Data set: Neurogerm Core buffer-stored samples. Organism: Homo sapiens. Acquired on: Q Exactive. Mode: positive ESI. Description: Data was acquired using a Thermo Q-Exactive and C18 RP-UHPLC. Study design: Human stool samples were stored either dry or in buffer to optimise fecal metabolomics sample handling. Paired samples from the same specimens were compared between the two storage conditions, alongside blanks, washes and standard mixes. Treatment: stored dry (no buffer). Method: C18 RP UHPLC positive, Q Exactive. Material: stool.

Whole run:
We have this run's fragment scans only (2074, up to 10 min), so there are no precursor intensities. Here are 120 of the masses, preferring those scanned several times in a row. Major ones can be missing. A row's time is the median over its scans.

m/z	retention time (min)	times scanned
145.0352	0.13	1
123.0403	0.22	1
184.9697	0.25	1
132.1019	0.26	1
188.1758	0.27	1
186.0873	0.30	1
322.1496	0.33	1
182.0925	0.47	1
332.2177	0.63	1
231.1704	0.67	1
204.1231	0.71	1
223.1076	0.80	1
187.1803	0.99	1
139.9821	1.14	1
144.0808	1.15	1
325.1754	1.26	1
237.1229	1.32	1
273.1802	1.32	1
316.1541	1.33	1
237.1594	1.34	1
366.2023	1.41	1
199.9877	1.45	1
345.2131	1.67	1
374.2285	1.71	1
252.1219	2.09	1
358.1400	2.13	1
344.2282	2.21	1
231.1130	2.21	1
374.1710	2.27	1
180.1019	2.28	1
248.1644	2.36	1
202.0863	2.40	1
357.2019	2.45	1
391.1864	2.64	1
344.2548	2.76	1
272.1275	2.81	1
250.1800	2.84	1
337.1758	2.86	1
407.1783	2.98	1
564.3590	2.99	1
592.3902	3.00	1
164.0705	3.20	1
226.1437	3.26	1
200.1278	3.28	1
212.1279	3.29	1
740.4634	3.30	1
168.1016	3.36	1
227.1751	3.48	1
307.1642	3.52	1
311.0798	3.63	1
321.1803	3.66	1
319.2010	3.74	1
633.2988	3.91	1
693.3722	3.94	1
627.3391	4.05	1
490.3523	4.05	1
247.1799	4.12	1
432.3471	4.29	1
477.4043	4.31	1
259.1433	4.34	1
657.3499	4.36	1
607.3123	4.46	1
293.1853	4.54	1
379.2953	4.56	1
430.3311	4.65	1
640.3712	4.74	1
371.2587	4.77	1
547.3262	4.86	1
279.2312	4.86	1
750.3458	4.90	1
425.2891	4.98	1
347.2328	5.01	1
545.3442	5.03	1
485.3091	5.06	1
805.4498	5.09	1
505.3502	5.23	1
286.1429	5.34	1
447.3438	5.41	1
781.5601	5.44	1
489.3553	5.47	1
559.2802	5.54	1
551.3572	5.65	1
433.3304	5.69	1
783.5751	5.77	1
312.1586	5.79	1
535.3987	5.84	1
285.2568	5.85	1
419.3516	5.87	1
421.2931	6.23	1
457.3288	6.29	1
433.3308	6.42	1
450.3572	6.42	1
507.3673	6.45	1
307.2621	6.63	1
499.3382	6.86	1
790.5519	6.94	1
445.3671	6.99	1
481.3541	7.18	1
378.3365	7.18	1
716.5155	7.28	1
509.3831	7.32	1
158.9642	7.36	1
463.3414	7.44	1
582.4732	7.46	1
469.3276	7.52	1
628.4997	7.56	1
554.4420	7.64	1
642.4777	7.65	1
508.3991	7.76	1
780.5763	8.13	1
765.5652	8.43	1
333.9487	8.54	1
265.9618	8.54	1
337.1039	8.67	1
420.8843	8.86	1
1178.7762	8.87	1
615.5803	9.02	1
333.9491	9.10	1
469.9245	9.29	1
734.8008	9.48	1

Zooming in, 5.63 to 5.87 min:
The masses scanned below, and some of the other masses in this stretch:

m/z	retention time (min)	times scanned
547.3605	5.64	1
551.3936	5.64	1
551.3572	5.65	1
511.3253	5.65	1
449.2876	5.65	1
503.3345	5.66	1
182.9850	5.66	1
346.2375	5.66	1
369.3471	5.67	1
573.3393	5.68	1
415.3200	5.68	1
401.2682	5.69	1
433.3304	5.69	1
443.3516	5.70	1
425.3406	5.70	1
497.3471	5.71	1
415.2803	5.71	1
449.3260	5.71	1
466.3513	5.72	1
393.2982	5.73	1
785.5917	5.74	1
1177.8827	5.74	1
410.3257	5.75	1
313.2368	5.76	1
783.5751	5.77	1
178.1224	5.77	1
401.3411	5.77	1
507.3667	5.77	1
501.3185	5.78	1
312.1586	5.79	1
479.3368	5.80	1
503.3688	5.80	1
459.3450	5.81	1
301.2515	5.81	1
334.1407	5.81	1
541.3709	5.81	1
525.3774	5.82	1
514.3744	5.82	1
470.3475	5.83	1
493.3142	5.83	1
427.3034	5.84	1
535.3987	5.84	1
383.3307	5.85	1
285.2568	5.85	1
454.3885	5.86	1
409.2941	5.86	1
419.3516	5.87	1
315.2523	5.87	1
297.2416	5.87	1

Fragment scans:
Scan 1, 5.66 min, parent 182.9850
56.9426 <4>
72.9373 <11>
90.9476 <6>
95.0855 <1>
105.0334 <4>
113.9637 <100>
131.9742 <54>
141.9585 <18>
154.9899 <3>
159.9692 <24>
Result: Reads as inorganic or metal-containing ion. Confidence 0.80.

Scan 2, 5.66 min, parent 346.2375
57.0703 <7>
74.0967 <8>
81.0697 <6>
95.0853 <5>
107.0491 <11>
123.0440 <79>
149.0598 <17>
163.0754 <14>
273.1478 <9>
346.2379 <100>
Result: Likely formula C21H31NO3 ([M+H]+, ion C21H32NO3+). Confidence 0.97. Class: Phenols.
Possible structures for C21H31NO3 [M+H]+ (probability):
- CC(C)CNC(=O)C=CC=CCCCCCCc1ccc(O)c(O)c1 (in silico), p=0.21
- something else, p=0.79
Peaks:
- 57.0703 = C4H9+
- 74.0967 = C4H12N+
- 81.0697 = C6H9+
- 95.0853 = C7H11+
- 107.0491 = C7H7O+
- 123.0440 = C7H7O2+
- 149.0598 = C9H9O2+
- 163.0754 = C10H11O2+
- 273.1478 = C17H21O3+ (loss of C4H11N)
- 346.2379 = C21H32NO3+ precursor

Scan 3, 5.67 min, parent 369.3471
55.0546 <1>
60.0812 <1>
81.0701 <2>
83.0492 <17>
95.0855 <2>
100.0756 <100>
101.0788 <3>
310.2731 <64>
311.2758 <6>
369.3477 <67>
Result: Ion formula C22H45N2O2+; adduct and structure open. Confidence 0.98.
Peaks:
- 83.0492 = C5H7O+
- 100.0756 = C5H10NO+
- 310.2731 = C19H36NO2+ (loss of C3H9N)
- 369.3477 = C22H45N2O2+ precursor

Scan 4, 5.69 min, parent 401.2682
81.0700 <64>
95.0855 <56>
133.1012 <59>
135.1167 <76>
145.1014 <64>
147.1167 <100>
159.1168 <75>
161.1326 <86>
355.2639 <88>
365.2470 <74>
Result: Ion formula C25H37O4+; adduct and structure open. Confidence 0.99.
Peaks:
- 81.0700 = C6H9+
- 95.0855 = C7H11+
- 133.1012 = C10H13+
- 135.1167 = C10H15+
- 145.1014 = C11H13+
- 147.1167 = C11H15+
- 159.1168 = C12H15+
- 161.1326 = C12H17+
- 355.2639 = C24H35O2+ (loss of CH2O2)
- 365.2470 = C25H33O2+ (loss of 2 H2O)

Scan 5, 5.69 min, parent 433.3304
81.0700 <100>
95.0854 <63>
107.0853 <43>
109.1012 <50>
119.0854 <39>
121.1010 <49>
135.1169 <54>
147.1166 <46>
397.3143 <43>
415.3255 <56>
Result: Ion formula C27H45O4+; adduct and structure open. Confidence 0.99.
Peaks:
- 81.0700 = C6H9+
- 95.0854 = C7H11+
- 107.0853 = C8H11+
- 109.1012 = C8H13+
- 119.0854 = C9H11+
- 121.1010 = C9H13+
- 135.1169 = C10H15+
- 147.1166 = C11H15+

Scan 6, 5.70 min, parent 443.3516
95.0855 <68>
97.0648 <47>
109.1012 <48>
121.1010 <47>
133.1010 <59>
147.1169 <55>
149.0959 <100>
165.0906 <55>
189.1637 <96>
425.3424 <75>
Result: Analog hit: 22-Hydoxy-2-hopen-1-one | CC(C)(O)C1CCC2(C)C1CCC1(C)C2CCC2C3(C)C(=O)C=CC(C)(C)C3CCC21C | [M+H]+ | delta +1.9793 | +O -CH2. Ion C29H47O3+, neutral C29H46O3. The link is tentative.
Peaks:
- 95.0855 = C7H11+
- 97.0648 = C6H9O+
- 109.1012 = C8H13+
- 121.1010 = C9H13+
- 133.1010 = C10H13+
- 147.1169 = C11H15+
- 149.0959 = C10H13O+
- 189.1637 = C14H21+
- 425.3424 = C29H45O2+ (loss of H2O)

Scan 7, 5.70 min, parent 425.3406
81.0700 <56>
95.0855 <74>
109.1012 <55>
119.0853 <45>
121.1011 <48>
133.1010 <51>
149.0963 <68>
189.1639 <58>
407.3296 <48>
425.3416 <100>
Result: Appears at about the same time as scan 6, and the two masses fit one molecule, C29H46O3, as [M+H]+ there and [M+H-H2O]+ here. So this ion is probably C29H45O2+.
Peaks:
- 81.0700 = C6H9+
- 95.0855 = C7H11+
- 109.1012 = C8H13+
- 119.0853 = C9H11+
- 121.1011 = C9H13+
- 133.1010 = C10H13+
- 149.0963 = C10H13O+
- 189.1639 = C14H21+
- 407.3296 = C29H43O+ (loss of H2O)
- 425.3416 = C29H45O2+ precursor

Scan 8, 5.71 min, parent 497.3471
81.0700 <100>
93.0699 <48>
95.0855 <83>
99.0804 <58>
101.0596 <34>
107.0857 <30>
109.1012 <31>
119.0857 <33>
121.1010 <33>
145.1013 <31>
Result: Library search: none. Formula candidates: C28H49O7+, score 0.85. If right, neutral C28H48O7, [M+H]+. Assuming C28H49O7+: fragment formulas: 145.1013 C11H13+, 121.1010 C9H13+, 119.0857 C9H11+, 109.1012 C8H13+, 107.0857 C8H11+, 101.0596 C5H9O2+, 99.0804 C6H11O+, 95.0855 C7H11+, 93.0699 C7H9+, 81.0700 C6H9+.

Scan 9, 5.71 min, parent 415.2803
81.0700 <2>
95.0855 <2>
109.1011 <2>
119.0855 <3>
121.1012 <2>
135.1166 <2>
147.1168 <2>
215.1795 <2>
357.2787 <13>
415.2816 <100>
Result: [M+Na]+ of C24H40O4; probably ChenoDeoxyCholic acid, CC(CCC(=O)O)C1CCC2C3C(O)CC4CC(O)CCC4(C)C3CCC12C or a near isomer. Confidence 0.85.
Peaks:
- 81.0700 = C6H9+
- 95.0855 = C7H11+
- 109.1011 = C8H13+
- 119.0855 = C9H11+
- 121.1012 = C9H13+
- 135.1166 = C10H15+
- 147.1168 = C11H15+
- 215.1795 = C16H23+
- 357.2787 = C24H37O2+
- 415.2816 = C24H40NaO4+ precursor

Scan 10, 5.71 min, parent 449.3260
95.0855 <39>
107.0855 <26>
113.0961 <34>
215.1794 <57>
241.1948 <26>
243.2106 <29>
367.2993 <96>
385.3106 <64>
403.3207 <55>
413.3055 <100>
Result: Ion formula C27H45O5+; adduct and structure open. Confidence 1.00.
Peaks:
- 95.0855 = C7H11+
- 107.0855 = C8H11+
- 113.0961 = C7H13O+
- 215.1794 = C16H23+
- 241.1948 = C18H25+
- 243.2106 = C18H27+
- 367.2993 = C26H39O+
- 385.3106 = C26H41O2+ (loss of CH2O2 + H2O)
- 403.3207 = C26H43O3+ (loss of CH2O2)
- 413.3055 = C27H41O3+ (loss of 2 H2O)

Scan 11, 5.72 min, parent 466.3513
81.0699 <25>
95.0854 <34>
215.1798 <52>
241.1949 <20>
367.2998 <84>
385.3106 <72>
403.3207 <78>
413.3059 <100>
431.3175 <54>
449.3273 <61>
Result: Likely formula C27H44O5 ([M+NH4]+, ion C27H48NO5+). Confidence 0.97.
Peaks:
- 81.0699 = C6H9+
- 95.0854 = C7H11+
- 215.1798 = C16H23+
- 241.1949 = C18H25+
- 367.2998 = C26H39O+
- 385.3106 = C26H41O2+
- 403.3207 = C26H43O3+ (loss of CH5NO2)
- 413.3059 = C27H41O3+ (loss of 2 H2O + NH3)
- 431.3175 = C27H43O4+ (loss of H2O + NH3)
- 449.3273 = C27H45O5+ (loss of NH3)

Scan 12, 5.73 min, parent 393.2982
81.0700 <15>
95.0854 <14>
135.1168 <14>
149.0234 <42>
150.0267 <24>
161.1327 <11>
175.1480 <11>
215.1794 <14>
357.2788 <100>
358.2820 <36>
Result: Comes out with scan 9, and the two masses fit one molecule, C24H40O4, as [M+Na]+ there and [M+H]+ here. So this ion is probably C24H41O4+.
Possible structures (probability):
- Hyodeoxycholic acid, CC(CCC(=O)O)C1CCC2C3CC(O)C4CC(O)CCC4(C)C3CCC12C as [M+H]+, p=0.07
- 1beta,3alpha-Dihydroxy-5beta-cholan-24-oic Acid, CC(CCC(=O)O)C1CCC2C3CCC4CC(O)CC(O)C4(C)C3CCC12C as [M+H]+, p=0.06
- Deoxycholic acid, CC(CCC(=O)O)C1CCC2C3CCC4CC(O)CCC4(C)C3CC(O)C12C as [M+H]+, p=0.06
- CC(CCC(=O)O)C1CCC(C)C2C(O)CC3CC(O)CCC3(C)C2CC(O)C1 as [M+H-H2O]+, p=0.06
- CC(CCC(=O)O)C1CCC2C3CCC4CC(O)CCC4(C)C3C(O)CC12C as [M+H]+, p=0.05
- something else, p=0.70
Peaks:
- 81.0700 = C6H9+
- 95.0854 = C7H11+
- 135.1168 = C10H15+
- 149.0234 = C8H5O3+
- 161.1327 = C12H17+
- 175.1480 = C13H19+
- 215.1794 = C16H23+
- 357.2788 = C24H37O2+ (loss of 2 H2O)

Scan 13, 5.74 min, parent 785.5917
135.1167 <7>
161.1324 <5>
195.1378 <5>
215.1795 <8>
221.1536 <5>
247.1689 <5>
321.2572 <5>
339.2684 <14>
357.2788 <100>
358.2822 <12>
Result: Comes out with scan 9, and together they fit one molecule, C24H40O4, as [M+Na]+ there and [2M+H]+ here. The ion is then C48H81O8+.
Peaks:
- 135.1167 = C10H15+
- 161.1324 = C12H17+
- 195.1378 = C12H19O2+
- 215.1795 = C16H23+
- 221.1536 = C14H21O2+
- 247.1689 = C16H23O2+
- 321.2572 = C24H33+
- 339.2684 = C24H35O+
- 357.2788 = C24H37O2+

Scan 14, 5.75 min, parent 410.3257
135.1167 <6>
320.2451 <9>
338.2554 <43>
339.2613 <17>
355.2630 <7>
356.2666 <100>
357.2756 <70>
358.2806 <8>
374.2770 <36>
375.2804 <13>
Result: Appears at about the same time as scan 9, and together they fit one molecule, C24H40O4, as [M+Na]+ there and [M+NH4]+ here. That would make the ion C24H44NO4+.

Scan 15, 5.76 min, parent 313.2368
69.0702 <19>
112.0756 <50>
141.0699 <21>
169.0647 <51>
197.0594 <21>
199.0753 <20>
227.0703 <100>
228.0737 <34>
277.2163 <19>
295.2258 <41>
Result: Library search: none. No confident formula. Losses from the precursor: H2O to 295.2258, 2 H2O to 277.2163. Fragments with one fitting formula: 69.0702 C5H9+.

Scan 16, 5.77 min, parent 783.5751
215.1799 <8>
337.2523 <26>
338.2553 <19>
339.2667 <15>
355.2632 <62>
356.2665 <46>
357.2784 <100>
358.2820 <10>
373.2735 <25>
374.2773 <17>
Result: Ion formula probably C48H79O8+. Confidence 0.58.
Possible structures for C48H78O8 [M+H]+ (probability):
- CC(CCC(=O)O)C1CCC2C3C(O)CC4CC(OC(=O)CCC(C)C5CCC6C7C(O)CC8CC(O)CCC8(C)C7CC(O)C56C)CCC4(C)C3CCC12C, p=0.08
- CC(CCC(=O)OC1CCC2(C)C(C1)CC(O)C1C2CC(O)C2(C)C(C(C)CCC(=O)O)CCC12)C1CCC2C3CCC4CC(O)CCC4(C)C3CC(O)C12C, p=0.03
- something else, p=0.89
Peaks:
- 215.1799 = C16H23+
- 337.2523 = C24H33O+
- 339.2667 = C24H35O+
- 355.2632 = C24H35O2+
- 357.2784 = C24H37O2+
- 373.2735 = C24H37O3+

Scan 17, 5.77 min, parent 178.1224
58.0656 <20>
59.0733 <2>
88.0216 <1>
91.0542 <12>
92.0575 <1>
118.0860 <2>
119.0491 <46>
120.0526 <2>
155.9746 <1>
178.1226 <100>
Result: Ion formula C11H16NO+; adduct and structure open. Confidence 1.00.
Possible structures for C11H16NO [M]+ (probability):
- (3-formylphenyl)methyl-trimethylazanium, C[N+](C)(C)Cc1cccc(C=O)c1, p=0.34
- (2-formylphenyl)methyl-trimethylazanium, C[N+](C)(C)Cc1ccccc1C=O, p=0.27
- trimethyl(phenacyl)azanium, C[N+](C)(C)CC(=O)c1ccccc1, p=0.16
- (4-formylphenyl)methyl-trimethylazanium, C[N+](C)(C)Cc1ccc(C=O)cc1, p=0.04
- something else, p=0.19
Peaks:
- 58.0656 = C3H8N+
- 91.0542 = C7H7+ (loss of C4H9NO)
- 119.0491 = C8H7O+ (loss of C3H9N)
- 178.1226 = C11H16NO+ precursor

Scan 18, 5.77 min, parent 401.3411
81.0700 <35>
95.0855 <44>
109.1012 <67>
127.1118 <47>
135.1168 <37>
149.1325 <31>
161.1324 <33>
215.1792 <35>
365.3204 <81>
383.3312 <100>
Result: Ion formula C27H45O2+; adduct and structure open. Confidence 1.00.
Peaks:
- 81.0700 = C6H9+
- 95.0855 = C7H11+
- 109.1012 = C8H13+
- 127.1118 = C8H15O+
- 135.1168 = C10H15+
- 149.1325 = C11H17+
- 161.1324 = C12H17+
- 215.1792 = C16H23+
- 365.3204 = C27H41+ (loss of 2 H2O)
- 383.3312 = C27H43O+ (loss of H2O)

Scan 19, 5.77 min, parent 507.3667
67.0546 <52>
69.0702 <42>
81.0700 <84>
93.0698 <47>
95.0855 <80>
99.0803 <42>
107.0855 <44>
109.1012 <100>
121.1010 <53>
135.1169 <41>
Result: Ion formula C30H51O6+; adduct and structure open. Confidence 1.00.
Peaks:
- 67.0546 = C5H7+
- 69.0702 = C5H9+
- 81.0700 = C6H9+
- 93.0698 = C7H9+
- 95.0855 = C7H11+
- 99.0803 = C6H11O+
- 107.0855 = C8H11+
- 109.1012 = C8H13+
- 121.1010 = C9H13+
- 135.1169 = C10H15+

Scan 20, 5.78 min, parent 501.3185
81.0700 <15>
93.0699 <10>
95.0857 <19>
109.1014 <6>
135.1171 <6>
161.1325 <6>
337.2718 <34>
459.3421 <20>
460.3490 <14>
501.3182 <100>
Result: Ion formula probably C28H46NaO6+. Another ion of the same compound would help confirm this. Confidence 0.62.
Peaks:
- 81.0700 = C6H9+
- 93.0699 = C7H9+
- 95.0857 = C7H11+
- 109.1014 = C8H13+
- 135.1171 = C10H15+
- 161.1325 = C12H17+
- 337.2718 = C19H38NaO3+
- 501.3182 = C28H46NaO6+ precursor

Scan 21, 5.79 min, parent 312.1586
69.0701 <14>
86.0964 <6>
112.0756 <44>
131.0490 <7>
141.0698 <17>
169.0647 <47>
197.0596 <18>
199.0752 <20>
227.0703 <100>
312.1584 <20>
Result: Likely Piperettine, O=C(C=CC=CC=Cc1ccc2c(c1)OCO2)N1CCCCC1 (C19H21NO3, [M+H]+). Confidence 0.72.
Possible structures for C19H21NO3 [M+H]+ (probability):
- Piperettine, O=C(C=CC=CC=Cc1ccc2c(c1)OCO2)N1CCCCC1, p=0.72
- something else, p=0.28
Peaks:
- 69.0701 = C5H9+
- 86.0964 = C5H12N+
- 112.0756 = C6H10NO+
- 131.0490 = C9H7O+
- 141.0698 = C11H9+
- 169.0647 = C12H9O+
- 197.0596 = C13H9O2+
- 199.0752 = C13H11O2+
- 227.0703 = C14H11O3+ (loss of C5H11N)
- 312.1584 = C19H22NO3+ precursor

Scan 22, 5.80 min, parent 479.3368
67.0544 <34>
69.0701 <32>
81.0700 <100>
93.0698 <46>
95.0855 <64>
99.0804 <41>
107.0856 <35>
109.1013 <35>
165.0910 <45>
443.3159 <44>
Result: Ion formula C28H47O6+; adduct and structure open. Confidence 0.94.
Peaks:
- 67.0544 = C5H7+
- 69.0701 = C5H9+
- 81.0700 = C6H9+
- 93.0698 = C7H9+
- 95.0855 = C7H11+
- 99.0804 = C6H11O+
- 107.0856 = C8H11+
- 109.1013 = C8H13+
- 165.0910 = C10H13O2+
- 443.3159 = C28H43O4+ (loss of 2 H2O)

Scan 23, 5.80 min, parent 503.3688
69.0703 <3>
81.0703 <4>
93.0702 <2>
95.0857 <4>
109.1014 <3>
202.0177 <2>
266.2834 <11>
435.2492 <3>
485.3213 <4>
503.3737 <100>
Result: Ion formula probably C29H52NaO5+. This scan alone may not settle the call. Confidence 0.64.
Peaks:
- 69.0703 = C5H9+
- 81.0703 = C6H9+
- 93.0702 = C7H9+
- 95.0857 = C7H11+
- 109.1014 = C8H13+
- 503.3737 = C29H52NaO5+ precursor

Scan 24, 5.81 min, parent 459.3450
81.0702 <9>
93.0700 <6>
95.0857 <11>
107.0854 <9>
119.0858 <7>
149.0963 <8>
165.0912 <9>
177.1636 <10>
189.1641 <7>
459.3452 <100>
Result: Likely formula C29H46O4 ([M+H]+, ion C29H47O4+). Confidence 0.76.
Peaks:
- 81.0702 = C6H9+
- 93.0700 = C7H9+
- 95.0857 = C7H11+
- 107.0854 = C8H11+
- 119.0858 = C9H11+
- 149.0963 = C10H13O+
- 165.0912 = C10H13O2+
- 177.1636 = C13H21+
- 189.1641 = C14H21+
- 459.3452 = C29H47O4+ precursor

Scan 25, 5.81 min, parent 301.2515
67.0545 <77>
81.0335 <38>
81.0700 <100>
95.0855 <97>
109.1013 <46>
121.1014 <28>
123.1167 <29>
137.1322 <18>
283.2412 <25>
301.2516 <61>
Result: Ion formula C21H33O+; adduct and structure open. Confidence 0.99.
Peaks:
- 67.0545 = C5H7+
- 81.0335 = C5H5O+
- 81.0700 = C6H9+
- 95.0855 = C7H11+
- 109.1013 = C8H13+
- 121.1014 = C9H13+
- 123.1167 = C9H15+
- 137.1322 = C10H17+
- 283.2412 = C21H31+ (loss of H2O)
- 301.2516 = C21H33O+ precursor

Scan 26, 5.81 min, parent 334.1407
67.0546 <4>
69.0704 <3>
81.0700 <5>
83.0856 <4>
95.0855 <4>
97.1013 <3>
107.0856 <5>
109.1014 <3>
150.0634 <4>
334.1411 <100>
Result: Appears at about the same time as scan 21, and together they fit one molecule, C19H21NO3, as [M+H]+ there and [M+Na]+ here. [M+Na]+ of C19H21NO3; best candidate, uncertain: Piperettine, O=C(C=CC=CC=Cc1ccc2c(c1)OCO2)N1CCCCC1. Another ion of the same compound would help confirm this. Confidence 0.67.
Peaks:
- 67.0546 = C5H7+
- 69.0704 = C5H9+
- 81.0700 = C6H9+
- 83.0856 = C6H11+
- 95.0855 = C7H11+
- 97.1013 = C7H13+
- 107.0856 = C8H11+
- 109.1014 = C8H13+
- 334.1411 = C19H21NNaO3+ precursor

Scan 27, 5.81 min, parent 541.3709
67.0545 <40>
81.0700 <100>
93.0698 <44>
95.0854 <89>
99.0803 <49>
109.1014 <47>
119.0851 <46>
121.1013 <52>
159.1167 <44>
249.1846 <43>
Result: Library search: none. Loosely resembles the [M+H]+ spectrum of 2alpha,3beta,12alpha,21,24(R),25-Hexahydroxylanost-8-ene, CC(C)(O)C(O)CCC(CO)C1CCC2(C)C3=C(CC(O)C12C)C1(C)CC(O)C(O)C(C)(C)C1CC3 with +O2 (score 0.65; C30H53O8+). Formula candidates: C30H53O8+, score 0.19. Fragments with one fitting formula: 159.1167 C12H15+, 121.1013 C9H13+, 119.0851 C9H11+, 109.1014 C8H13+, 95.0854 C7H11+, 93.0698 C7H9+, 81.0700 C6H9+, 67.0545 C5H7+.

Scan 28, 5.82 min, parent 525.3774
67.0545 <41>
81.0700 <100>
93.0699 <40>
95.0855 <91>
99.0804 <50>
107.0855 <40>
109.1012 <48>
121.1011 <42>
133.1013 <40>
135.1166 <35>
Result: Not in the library, but it fragments like 2alpha,3beta,12alpha,21,24(R),25-Hexahydroxylanost-8-ene (CC(C)(O)C(O)CCC(CO)C1CCC2(C)C3=C(CC(O)C12C)C1(C)CC(O)C(O)C(C)(C)C1CC3) offset by +15.9949 = +O. Formula C30H52O7, [M+H]+. The formula is firmer than the structure.
Peaks:
- 67.0545 = C5H7+
- 81.0700 = C6H9+
- 93.0699 = C7H9+
- 95.0855 = C7H11+
- 99.0804 = C6H11O+
- 107.0855 = C8H11+
- 109.1012 = C8H13+
- 121.1011 = C9H13+
- 133.1013 = C10H13+
- 135.1166 = C10H15+

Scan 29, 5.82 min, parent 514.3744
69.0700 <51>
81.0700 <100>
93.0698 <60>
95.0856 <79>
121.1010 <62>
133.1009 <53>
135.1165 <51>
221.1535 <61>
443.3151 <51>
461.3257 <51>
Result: Ion formula probably C28H52NO7+. Another ion of the same compound would help confirm this. Confidence 0.71.
Peaks:
- 69.0700 = C5H9+
- 81.0700 = C6H9+
- 93.0698 = C7H9+
- 95.0856 = C7H11+
- 121.1010 = C9H13+
- 133.1009 = C10H13+
- 135.1165 = C10H15+
- 221.1535 = C14H21O2+
- 443.3151 = C28H43O4+
- 461.3257 = C28H45O5+ (loss of 2 H2O + NH3)

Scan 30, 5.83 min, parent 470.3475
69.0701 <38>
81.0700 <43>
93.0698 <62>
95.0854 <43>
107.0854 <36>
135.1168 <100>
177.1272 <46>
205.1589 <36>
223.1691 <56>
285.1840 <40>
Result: Ion formula probably C26H48NO6+. Another ion of the same compound would help confirm this. Confidence 0.72.
Peaks:
- 69.0701 = C5H9+
- 81.0700 = C6H9+
- 93.0698 = C7H9+
- 95.0854 = C7H11+
- 107.0854 = C8H11+
- 135.1168 = C10H15+
- 177.1272 = C12H17O+
- 205.1589 = C14H21O+
- 223.1691 = C14H23O2+

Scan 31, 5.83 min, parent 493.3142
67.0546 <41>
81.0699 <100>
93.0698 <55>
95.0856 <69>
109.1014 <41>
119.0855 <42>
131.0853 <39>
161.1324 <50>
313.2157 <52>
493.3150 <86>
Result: Ion formula probably C26H46NaO7+. Another ion of the same compound would help confirm this. Confidence 0.57.
Peaks:
- 67.0546 = C5H7+
- 81.0699 = C6H9+
- 93.0698 = C7H9+
- 95.0856 = C7H11+
- 109.1014 = C8H13+
- 119.0855 = C9H11+
- 131.0853 = C10H11+
- 161.1324 = C12H17+
- 493.3150 = C26H46NaO7+ precursor

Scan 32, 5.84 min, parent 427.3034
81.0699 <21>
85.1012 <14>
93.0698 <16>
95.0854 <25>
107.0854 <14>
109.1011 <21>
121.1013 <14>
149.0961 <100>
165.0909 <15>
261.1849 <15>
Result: Ion formula probably C24H43O6+. Another ion of the same compound would help confirm this. Confidence 0.55.
Peaks:
- 81.0699 = C6H9+
- 85.1012 = C6H13+
- 93.0698 = C7H9+
- 95.0854 = C7H11+
- 107.0854 = C8H11+
- 109.1011 = C8H13+
- 121.1013 = C9H13+
- 149.0961 = C10H13O+
- 165.0909 = C10H13O2+

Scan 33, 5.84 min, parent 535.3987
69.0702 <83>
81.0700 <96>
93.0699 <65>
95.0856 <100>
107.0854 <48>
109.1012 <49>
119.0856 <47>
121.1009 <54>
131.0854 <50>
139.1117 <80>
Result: Likely formula C32H54O6 ([M+H]+, ion C32H55O6+). Confidence 0.71.
Possible structures for C32H54O6 [M+H]+ (probability):
- C=CC=CC(C)C1OC(=O)CCC=CC(C)C(O)CC(O)C=CC(C)C(O)C(C)CC(C)CCC(O)C1C, p=0.21
- C=CC=CC(C)C(O)C(C)C1CCC(C)CC(C)C(O)C(C)C=CC(O)CC(O)C(C)C=CCCC(=O)O1, p=0.03
- something else, p=0.76
Peaks:
- 69.0702 = C5H9+
- 81.0700 = C6H9+
- 93.0699 = C7H9+
- 95.0856 = C7H11+
- 107.0854 = C8H11+
- 109.1012 = C8H13+
- 119.0856 = C9H11+
- 121.1009 = C9H13+
- 131.0854 = C10H11+
- 139.1117 = C9H15O+

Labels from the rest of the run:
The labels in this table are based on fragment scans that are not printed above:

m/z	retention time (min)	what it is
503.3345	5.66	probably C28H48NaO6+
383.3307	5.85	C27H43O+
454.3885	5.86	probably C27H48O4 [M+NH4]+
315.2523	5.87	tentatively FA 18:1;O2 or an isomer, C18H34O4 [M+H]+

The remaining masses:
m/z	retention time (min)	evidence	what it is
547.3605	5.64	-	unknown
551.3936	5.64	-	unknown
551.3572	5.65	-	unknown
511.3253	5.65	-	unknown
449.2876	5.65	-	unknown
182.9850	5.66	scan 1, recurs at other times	probably an inorganic or metal-containing ion (perhaps background, or a peak's tail)
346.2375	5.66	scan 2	probably C21H31NO3 [M+H]+
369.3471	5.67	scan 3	C22H45N2O2+
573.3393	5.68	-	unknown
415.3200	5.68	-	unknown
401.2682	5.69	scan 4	C25H37O4+
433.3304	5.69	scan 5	C27H45O4+
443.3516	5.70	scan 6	probably C29H46O3 [M+H]+
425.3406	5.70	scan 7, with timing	probably [M+H-H2O]+ of the molecule that gives 443.3516 (C29H46O3)
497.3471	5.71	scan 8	unknown
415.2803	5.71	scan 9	likely ChenoDeoxyCholic acid or an isomer, C24H40O4 [M+Na]+
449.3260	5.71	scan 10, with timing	probably [M+H]+ of the molecule that gives 466.3513 (C27H44O5)
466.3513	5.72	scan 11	probably C27H44O5 [M+NH4]+
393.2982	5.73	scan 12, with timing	probably [M+H]+ of the molecule that gives 415.2803 (likely ChenoDeoxyCholic acid or an isomer)
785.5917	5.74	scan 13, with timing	probably [2M+H]+ of the molecule that gives 415.2803 (likely ChenoDeoxyCholic acid or an isomer)
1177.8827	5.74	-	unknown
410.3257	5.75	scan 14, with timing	probably [M+NH4]+ of the molecule that gives 415.2803 (likely ChenoDeoxyCholic acid or an isomer)
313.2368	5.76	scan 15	unknown
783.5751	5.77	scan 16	tentatively C48H79O8+
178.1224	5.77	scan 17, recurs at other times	C11H16NO+ (perhaps background, or a peak's tail)
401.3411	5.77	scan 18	C27H45O2+
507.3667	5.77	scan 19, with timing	probably [M+H-H2O]+ of the molecule that gives 525.3774 (C30H52O7)
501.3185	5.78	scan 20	tentatively C28H46NaO6+
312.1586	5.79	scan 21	likely Piperettine, C19H21NO3 [M+H]+
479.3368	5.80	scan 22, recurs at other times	C28H47O6+ (perhaps background, or a peak's tail)
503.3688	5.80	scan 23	tentatively C29H52NaO5+
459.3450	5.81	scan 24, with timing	probably C29H46O4 [M+H]+, though it may just be [M+Na]+ of the molecule that gives 454.3885 (C27H48O4)
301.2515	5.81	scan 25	C21H33O+
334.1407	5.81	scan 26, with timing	probably [M+Na]+ of the molecule that gives 312.1586 (likely Piperettine)
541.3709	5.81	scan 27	unknown
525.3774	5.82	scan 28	probably C30H52O7 [M+H]+
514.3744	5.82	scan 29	tentatively C28H52NO7+
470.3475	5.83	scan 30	tentatively C26H48NO6+
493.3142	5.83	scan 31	tentatively C26H46NaO7+
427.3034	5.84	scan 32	tentatively C24H43O6+
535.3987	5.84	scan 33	probably C32H54O6 [M+H]+
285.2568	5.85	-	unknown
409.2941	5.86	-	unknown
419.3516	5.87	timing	probably [M+H-H2O]+ of the molecule that gives 454.3885 (C27H48O4)
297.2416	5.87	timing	probably [M+H-H2O]+ of the molecule that gives 315.2523 (tentatively FA 18:1;O2 or an isomer)

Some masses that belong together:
- At 5.70 min, 2 masses probably come from one molecule, C29H46O3: 443.3516 [M+H]+ and 425.3406 [M+H-H2O]+.
- At 5.71 min, 4 masses probably come from one molecule, likely ChenoDeoxyCholic acid or an isomer (C24H40O4): 415.2803 [M+Na]+, 393.2982 [M+H]+, 410.3257 [M+NH4]+ and 785.5917 [2M+H]+.
- At 5.72 min, 2 masses probably come from one molecule, C27H44O5: 466.3513 [M+NH4]+ and 449.3260 [M+H]+.
- At 5.79 min, 2 masses probably come from one molecule, likely Piperettine (C19H21NO3): 312.1586 [M+H]+ and 334.1407 [M+Na]+.
- At 5.82 min, 2 masses probably come from one molecule, C30H52O7: 525.3774 [M+H]+ and 507.3667 [M+H-H2O]+.
- At 5.86 min, 2 masses probably come from one molecule, C27H48O4: 454.3885 [M+NH4]+ and 419.3516 [M+H-H2O]+.
- At 5.87 min, 2 masses probably come from one molecule, tentatively FA 18:1;O2 or an isomer (C18H34O4): 315.2523 [M+H]+ and 297.2416 [M+H-H2O]+.